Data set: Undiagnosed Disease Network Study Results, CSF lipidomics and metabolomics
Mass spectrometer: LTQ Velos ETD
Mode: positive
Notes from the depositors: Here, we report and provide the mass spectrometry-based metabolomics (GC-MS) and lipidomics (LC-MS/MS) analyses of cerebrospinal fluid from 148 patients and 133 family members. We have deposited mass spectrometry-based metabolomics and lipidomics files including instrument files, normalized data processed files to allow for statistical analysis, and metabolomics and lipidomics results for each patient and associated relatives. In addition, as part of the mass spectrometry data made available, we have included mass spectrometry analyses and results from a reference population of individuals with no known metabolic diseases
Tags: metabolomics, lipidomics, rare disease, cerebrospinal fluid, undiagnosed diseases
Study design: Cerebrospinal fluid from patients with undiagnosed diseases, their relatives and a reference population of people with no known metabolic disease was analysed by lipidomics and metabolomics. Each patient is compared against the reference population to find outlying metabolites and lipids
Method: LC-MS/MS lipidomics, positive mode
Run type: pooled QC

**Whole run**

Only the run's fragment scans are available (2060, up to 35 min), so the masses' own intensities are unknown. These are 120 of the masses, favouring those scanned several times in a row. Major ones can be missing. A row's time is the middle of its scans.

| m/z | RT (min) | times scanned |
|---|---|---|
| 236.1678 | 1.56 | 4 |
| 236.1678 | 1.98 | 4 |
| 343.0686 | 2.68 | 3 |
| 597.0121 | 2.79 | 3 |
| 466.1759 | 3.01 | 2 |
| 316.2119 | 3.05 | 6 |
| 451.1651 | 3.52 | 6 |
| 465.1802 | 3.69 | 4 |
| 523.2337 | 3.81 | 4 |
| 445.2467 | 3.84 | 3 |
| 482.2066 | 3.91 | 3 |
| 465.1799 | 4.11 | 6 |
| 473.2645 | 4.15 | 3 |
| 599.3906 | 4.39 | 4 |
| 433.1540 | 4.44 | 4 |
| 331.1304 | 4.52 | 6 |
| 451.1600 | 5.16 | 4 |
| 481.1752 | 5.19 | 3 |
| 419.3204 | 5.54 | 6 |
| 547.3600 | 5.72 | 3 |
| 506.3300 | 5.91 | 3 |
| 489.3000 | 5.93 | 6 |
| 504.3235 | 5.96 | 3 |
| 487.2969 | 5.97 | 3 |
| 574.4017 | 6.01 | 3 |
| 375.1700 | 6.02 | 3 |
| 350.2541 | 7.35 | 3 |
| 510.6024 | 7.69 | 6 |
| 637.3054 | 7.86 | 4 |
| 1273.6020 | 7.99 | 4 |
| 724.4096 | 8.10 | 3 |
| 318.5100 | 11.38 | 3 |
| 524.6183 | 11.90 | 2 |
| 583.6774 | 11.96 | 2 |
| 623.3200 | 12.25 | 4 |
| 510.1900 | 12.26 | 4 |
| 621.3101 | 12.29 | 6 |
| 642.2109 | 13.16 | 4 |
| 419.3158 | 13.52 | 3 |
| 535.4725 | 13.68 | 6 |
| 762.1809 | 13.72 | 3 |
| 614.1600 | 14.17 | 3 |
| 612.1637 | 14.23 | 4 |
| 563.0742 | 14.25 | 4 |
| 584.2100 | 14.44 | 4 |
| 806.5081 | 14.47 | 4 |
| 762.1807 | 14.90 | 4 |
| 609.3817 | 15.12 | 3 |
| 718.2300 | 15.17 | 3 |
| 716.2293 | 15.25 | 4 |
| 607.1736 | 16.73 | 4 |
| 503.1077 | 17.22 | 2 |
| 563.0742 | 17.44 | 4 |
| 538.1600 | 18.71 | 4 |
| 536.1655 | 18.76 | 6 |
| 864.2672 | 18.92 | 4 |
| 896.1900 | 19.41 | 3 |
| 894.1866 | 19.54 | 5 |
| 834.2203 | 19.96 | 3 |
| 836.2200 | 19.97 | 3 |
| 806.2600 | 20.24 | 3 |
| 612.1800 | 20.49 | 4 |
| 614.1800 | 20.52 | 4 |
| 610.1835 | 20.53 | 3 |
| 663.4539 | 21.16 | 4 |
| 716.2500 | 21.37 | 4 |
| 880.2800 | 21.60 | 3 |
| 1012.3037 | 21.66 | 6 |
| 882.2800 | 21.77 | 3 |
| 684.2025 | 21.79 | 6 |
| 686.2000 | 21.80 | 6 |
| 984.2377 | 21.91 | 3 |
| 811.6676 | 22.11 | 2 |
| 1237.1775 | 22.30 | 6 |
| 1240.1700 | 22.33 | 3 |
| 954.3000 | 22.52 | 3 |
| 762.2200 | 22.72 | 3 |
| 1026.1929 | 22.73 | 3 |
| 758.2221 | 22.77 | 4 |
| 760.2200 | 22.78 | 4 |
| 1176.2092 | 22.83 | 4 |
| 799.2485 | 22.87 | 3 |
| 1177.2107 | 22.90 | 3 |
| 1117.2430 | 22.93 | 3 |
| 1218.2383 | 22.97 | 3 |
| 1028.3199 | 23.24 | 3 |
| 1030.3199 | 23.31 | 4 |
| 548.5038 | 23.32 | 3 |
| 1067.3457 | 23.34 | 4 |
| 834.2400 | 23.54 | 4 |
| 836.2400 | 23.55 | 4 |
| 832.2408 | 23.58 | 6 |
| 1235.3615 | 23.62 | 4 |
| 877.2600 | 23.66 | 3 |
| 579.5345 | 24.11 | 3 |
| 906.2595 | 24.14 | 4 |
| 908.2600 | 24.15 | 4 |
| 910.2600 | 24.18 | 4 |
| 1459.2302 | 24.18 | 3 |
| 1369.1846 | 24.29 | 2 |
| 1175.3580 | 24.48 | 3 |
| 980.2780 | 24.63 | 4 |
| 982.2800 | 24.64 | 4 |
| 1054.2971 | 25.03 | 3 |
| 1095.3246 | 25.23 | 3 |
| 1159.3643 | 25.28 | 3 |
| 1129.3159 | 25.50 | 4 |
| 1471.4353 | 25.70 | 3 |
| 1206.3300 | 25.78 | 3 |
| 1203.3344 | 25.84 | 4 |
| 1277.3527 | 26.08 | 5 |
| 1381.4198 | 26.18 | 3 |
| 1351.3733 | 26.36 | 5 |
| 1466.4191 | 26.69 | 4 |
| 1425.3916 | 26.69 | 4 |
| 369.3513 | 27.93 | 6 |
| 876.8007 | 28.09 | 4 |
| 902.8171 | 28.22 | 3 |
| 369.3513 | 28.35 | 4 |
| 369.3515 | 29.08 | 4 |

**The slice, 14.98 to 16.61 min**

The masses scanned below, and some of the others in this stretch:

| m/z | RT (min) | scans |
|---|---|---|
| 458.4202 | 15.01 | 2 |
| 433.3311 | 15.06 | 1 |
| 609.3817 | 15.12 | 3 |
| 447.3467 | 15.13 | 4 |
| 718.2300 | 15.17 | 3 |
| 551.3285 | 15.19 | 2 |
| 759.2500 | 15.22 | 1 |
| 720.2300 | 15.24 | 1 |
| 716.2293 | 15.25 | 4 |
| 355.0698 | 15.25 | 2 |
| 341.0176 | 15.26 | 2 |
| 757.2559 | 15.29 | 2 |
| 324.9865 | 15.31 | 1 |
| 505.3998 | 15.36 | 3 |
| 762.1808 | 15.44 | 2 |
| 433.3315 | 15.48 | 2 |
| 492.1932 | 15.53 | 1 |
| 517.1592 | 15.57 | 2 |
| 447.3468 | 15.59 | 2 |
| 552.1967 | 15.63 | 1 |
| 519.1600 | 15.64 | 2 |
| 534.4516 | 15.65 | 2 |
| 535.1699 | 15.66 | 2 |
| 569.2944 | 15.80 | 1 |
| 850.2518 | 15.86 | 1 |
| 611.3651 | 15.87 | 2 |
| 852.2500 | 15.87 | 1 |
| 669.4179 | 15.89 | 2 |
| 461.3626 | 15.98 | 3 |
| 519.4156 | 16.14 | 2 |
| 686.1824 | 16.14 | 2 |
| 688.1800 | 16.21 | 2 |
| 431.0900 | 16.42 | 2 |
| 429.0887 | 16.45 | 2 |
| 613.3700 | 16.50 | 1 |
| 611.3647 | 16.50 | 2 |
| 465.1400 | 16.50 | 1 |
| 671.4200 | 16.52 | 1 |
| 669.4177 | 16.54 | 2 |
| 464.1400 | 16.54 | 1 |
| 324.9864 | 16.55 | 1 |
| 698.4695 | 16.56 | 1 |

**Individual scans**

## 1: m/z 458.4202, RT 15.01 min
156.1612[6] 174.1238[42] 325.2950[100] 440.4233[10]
Ion formula C27H56NO4+; adduct and structure open. A better scan would help confirm this.

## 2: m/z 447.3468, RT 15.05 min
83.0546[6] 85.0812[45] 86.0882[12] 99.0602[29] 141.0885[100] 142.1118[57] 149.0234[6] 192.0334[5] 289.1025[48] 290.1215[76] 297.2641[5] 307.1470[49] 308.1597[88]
Ion formula probably C28H47O4+. A better scan would help confirm this. Much of the strong signal is not assigned to this ion.

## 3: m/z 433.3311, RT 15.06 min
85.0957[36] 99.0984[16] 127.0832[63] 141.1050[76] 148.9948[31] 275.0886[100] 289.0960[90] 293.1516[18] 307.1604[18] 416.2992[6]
Ion formula probably C27H45O4+. A better scan would help confirm this. Much of the strong signal is not assigned to this ion.

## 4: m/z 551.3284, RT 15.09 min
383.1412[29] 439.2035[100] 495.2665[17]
Tentatively bis(2,4-ditert-butylphenyl) phenyl phosphate, CC(C)(C)c1ccc(OP(=O)(Oc2ccccc2)Oc2ccc(C(C)(C)C)cc2C(C)(C)C)c(C(C)(C)C)c1 (C34H47O4P, [M+H]+). Likely class: Organic phosphoric acids and derivatives.
Chance of each structure for C34H47O4P [M+H]+:
55% bis(2,4-ditert-butylphenyl) phenyl phosphate, CC(C)(C)c1ccc(OP(=O)(Oc2ccccc2)Oc2ccc(C(C)(C)C)cc2C(C)(C)C)c(C(C)(C)C)c1
45% something else
Fragment ions:
m/z 495.2665 C30H40O4P+ (C4H8 lost)
m/z 439.2035 C26H32O4P+
m/z 383.1412 C22H24O4P+

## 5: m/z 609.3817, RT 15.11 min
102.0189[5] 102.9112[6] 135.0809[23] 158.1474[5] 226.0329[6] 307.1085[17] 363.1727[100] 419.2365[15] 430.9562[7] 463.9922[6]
Low-mass fragments fit 135.0809 C9H11O+, 102.0189 C3H4NO3+.

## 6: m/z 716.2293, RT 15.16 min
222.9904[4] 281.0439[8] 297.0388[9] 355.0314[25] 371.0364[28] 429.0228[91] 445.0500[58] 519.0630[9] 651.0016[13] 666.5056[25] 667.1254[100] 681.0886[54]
Reads as siloxane background ion. A better scan would help confirm this.

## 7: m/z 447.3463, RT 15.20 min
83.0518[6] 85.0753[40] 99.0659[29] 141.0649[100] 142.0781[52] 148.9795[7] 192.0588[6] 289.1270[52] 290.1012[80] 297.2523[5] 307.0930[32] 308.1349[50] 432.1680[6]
Ion formula probably C28H47O4+. A better scan would help confirm this. Much of the strong signal is not assigned to this ion.

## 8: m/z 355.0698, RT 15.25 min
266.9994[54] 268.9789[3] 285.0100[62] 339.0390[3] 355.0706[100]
Reads as siloxane background ion.

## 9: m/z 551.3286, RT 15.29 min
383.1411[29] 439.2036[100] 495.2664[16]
Tentatively bis(2,4-ditert-butylphenyl) phenyl phosphate, CC(C)(C)c1ccc(OP(=O)(Oc2ccccc2)Oc2ccc(C(C)(C)C)cc2C(C)(C)C)c(C(C)(C)C)c1 (C34H47O4P, [M+H]+). Likely class: Organic phosphoric acids and derivatives.
Chance of each structure for C34H47O4P [M+H]+:
55% bis(2,4-ditert-butylphenyl) phenyl phosphate, CC(C)(C)c1ccc(OP(=O)(Oc2ccccc2)Oc2ccc(C(C)(C)C)cc2C(C)(C)C)c(C(C)(C)C)c1
45% something else
Fragment ions:
m/z 495.2664 C30H40O4P+ (C4H8 lost)
m/z 439.2036 C26H32O4P+
m/z 383.1411 C22H24O4P+

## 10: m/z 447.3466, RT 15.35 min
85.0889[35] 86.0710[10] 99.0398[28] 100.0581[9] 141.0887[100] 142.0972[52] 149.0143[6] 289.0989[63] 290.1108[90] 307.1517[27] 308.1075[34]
Ion formula probably C28H47O4+. A better scan would help confirm this. Much of the strong signal is not assigned to this ion.

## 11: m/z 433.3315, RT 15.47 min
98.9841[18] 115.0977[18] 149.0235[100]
Ion formula probably C27H45O4+.
Chance of each structure for C27H44O4 [M+H]+:
10% 2-O-decyl 1-O-nonyl benzene-1,2-dicarboxylate, CCCCCCCCCCOC(=O)c1ccccc1C(=O)OCCCCCCCCC
90% something else
Fragment ions:
m/z 149.0235 C8H5O3+

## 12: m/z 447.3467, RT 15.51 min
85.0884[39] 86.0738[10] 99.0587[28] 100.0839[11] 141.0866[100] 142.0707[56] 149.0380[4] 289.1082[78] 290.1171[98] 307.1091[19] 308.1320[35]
Ion formula probably C28H47O4+. A better scan would help confirm this. Much of the strong signal is not assigned to this ion.

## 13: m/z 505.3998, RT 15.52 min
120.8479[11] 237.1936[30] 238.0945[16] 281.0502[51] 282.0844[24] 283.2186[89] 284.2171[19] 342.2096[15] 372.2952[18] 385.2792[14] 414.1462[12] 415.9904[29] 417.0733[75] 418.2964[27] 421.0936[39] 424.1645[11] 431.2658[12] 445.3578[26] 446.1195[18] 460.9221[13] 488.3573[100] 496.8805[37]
Ion formula probably C30H53N2O4+. A better scan would help confirm this. Much of the strong signal is not assigned to this ion.

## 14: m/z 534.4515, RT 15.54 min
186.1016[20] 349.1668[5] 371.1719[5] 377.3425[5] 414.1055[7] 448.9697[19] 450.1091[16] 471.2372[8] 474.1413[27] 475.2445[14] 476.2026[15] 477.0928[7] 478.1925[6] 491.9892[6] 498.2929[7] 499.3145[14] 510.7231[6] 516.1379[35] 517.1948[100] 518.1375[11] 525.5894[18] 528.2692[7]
Ion formula probably C33H60NO4+. A better scan would help confirm this. Much of the strong signal is not assigned to this ion.

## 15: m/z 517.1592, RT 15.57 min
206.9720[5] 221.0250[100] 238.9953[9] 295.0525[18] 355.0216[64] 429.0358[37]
Reads as siloxane background ion. A better scan would help confirm this.

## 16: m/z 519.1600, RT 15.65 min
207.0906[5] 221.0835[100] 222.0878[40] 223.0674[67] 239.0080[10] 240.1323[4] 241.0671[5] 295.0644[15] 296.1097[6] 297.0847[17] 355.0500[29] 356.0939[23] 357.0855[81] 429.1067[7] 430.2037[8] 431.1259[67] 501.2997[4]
Reads as siloxane background ion. A better scan would help confirm this.

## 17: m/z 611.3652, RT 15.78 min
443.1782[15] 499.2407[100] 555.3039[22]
Ion formula probably C40H52O3P+. Likely class: Benzene and substituted derivatives.
Chance of each structure for C40H51O3P [M+H]+:
10% CC(C)(C)c1ccc(OP(Oc2ccc(-c3ccccc3)cc2)Oc2ccc(C(C)(C)C)cc2C(C)(C)C)c(C(C)(C)C)c1 (in silico)
90% something else
Fragment ions:
m/z 555.3039 C36H44O3P+ (C4H8 lost)
m/z 499.2407 C32H36O3P+
m/z 443.1782 C28H28O3P+

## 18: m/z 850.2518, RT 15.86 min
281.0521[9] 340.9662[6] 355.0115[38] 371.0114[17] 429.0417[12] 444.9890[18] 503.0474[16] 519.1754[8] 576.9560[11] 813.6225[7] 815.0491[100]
Reads as siloxane background ion. A better scan would help confirm this.

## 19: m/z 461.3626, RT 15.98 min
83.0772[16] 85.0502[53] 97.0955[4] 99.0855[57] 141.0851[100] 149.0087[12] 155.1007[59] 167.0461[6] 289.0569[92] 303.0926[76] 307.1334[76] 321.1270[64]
Ion formula C29H49O4+; adduct and structure open. A better scan would help confirm this. Much of the strong signal is not assigned to this ion.

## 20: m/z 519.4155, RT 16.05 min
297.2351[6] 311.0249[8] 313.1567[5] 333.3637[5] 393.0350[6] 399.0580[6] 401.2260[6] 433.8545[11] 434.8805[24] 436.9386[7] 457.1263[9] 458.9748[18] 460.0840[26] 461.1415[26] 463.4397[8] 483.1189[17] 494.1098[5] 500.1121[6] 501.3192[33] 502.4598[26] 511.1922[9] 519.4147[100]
Ion formula probably C31H55N2O4+. A better scan would help confirm this. Much of the strong signal is not assigned to this ion.

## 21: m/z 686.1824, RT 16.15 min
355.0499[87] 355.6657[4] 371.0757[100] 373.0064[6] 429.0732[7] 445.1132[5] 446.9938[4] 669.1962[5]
Reads as siloxane background ion. A better scan would help confirm this.

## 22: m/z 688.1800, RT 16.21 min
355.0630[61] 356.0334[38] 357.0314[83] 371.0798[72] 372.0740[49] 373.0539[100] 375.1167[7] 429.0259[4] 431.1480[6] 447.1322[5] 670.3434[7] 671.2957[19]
Reads as siloxane background ion. A better scan would help confirm this.

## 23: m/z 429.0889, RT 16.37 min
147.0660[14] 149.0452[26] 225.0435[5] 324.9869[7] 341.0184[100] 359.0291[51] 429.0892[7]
Reads as siloxane background ion.

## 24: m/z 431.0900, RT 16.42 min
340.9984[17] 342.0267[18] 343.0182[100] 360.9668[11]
Reads as inorganic or metal-containing ion. A better scan would help confirm this.

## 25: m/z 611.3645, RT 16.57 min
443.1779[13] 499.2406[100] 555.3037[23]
Ion formula probably C40H52O3P+. Likely class: Benzene and substituted derivatives.
Chance of each structure for C40H51O3P [M+H]+:
10% CC(C)(C)c1ccc(OP(Oc2ccc(-c3ccccc3)cc2)Oc2ccc(C(C)(C)C)cc2C(C)(C)C)c(C(C)(C)C)c1 (in silico)
90% something else
Fragment ions:
m/z 555.3037 C36H44O3P+ (C4H8 lost)
m/z 499.2406 C32H36O3P+
m/z 443.1779 C28H28O3P+

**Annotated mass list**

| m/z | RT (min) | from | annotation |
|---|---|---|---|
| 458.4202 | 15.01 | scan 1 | probably C27H56NO4+ |
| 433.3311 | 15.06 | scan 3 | tentatively C27H45O4+ (the spectrum may be mixed) |
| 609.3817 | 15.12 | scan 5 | unlabelled |
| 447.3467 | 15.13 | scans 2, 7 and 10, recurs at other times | tentatively C28H47O4+ (the spectrum may be mixed) (perhaps background, or a peak's tail) |
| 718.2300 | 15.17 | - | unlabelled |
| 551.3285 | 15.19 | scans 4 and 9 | tentatively bis(2,4-ditert-butylphenyl) phenyl phosphate, C34H47O4P [M+H]+, usually a lab contaminant |
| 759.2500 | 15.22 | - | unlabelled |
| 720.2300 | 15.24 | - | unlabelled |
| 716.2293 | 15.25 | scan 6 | probably a siloxane background ion |
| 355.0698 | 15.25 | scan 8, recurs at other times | probably a siloxane background ion (perhaps background, or a peak's tail) |
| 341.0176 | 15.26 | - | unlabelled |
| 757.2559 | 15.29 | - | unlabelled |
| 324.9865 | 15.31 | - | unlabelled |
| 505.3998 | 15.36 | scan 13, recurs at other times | tentatively C30H53N2O4+ (the spectrum may be mixed) (perhaps background, or a peak's tail) |
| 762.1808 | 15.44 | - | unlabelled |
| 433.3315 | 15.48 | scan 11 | tentatively C27H45O4+ |
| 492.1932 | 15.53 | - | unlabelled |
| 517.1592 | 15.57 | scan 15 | probably a siloxane background ion |
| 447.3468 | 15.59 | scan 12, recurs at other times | tentatively C28H47O4+ (the spectrum may be mixed) (perhaps background, or a peak's tail) |
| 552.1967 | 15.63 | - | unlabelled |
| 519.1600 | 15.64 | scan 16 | probably a siloxane background ion |
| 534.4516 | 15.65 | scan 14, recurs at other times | tentatively C33H60NO4+ (the spectrum may be mixed) (perhaps background, or a peak's tail) |
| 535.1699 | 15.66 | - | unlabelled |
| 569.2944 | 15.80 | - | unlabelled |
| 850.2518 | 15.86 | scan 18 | probably a siloxane background ion |
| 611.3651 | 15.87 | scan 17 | tentatively C40H52O3P+ |
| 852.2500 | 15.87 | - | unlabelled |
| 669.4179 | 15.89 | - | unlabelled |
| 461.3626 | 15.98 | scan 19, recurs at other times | probably C29H49O4+ (the spectrum may be mixed) (perhaps background, or a peak's tail) |
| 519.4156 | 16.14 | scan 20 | tentatively C31H55N2O4+ (the spectrum may be mixed) |
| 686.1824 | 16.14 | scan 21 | probably a siloxane background ion |
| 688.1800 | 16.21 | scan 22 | probably a siloxane background ion |
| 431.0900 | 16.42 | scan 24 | probably an inorganic or metal-containing ion |
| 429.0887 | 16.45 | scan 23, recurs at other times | probably a siloxane background ion (perhaps background, or a peak's tail) |
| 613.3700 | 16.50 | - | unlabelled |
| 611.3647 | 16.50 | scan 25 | tentatively C40H52O3P+ |
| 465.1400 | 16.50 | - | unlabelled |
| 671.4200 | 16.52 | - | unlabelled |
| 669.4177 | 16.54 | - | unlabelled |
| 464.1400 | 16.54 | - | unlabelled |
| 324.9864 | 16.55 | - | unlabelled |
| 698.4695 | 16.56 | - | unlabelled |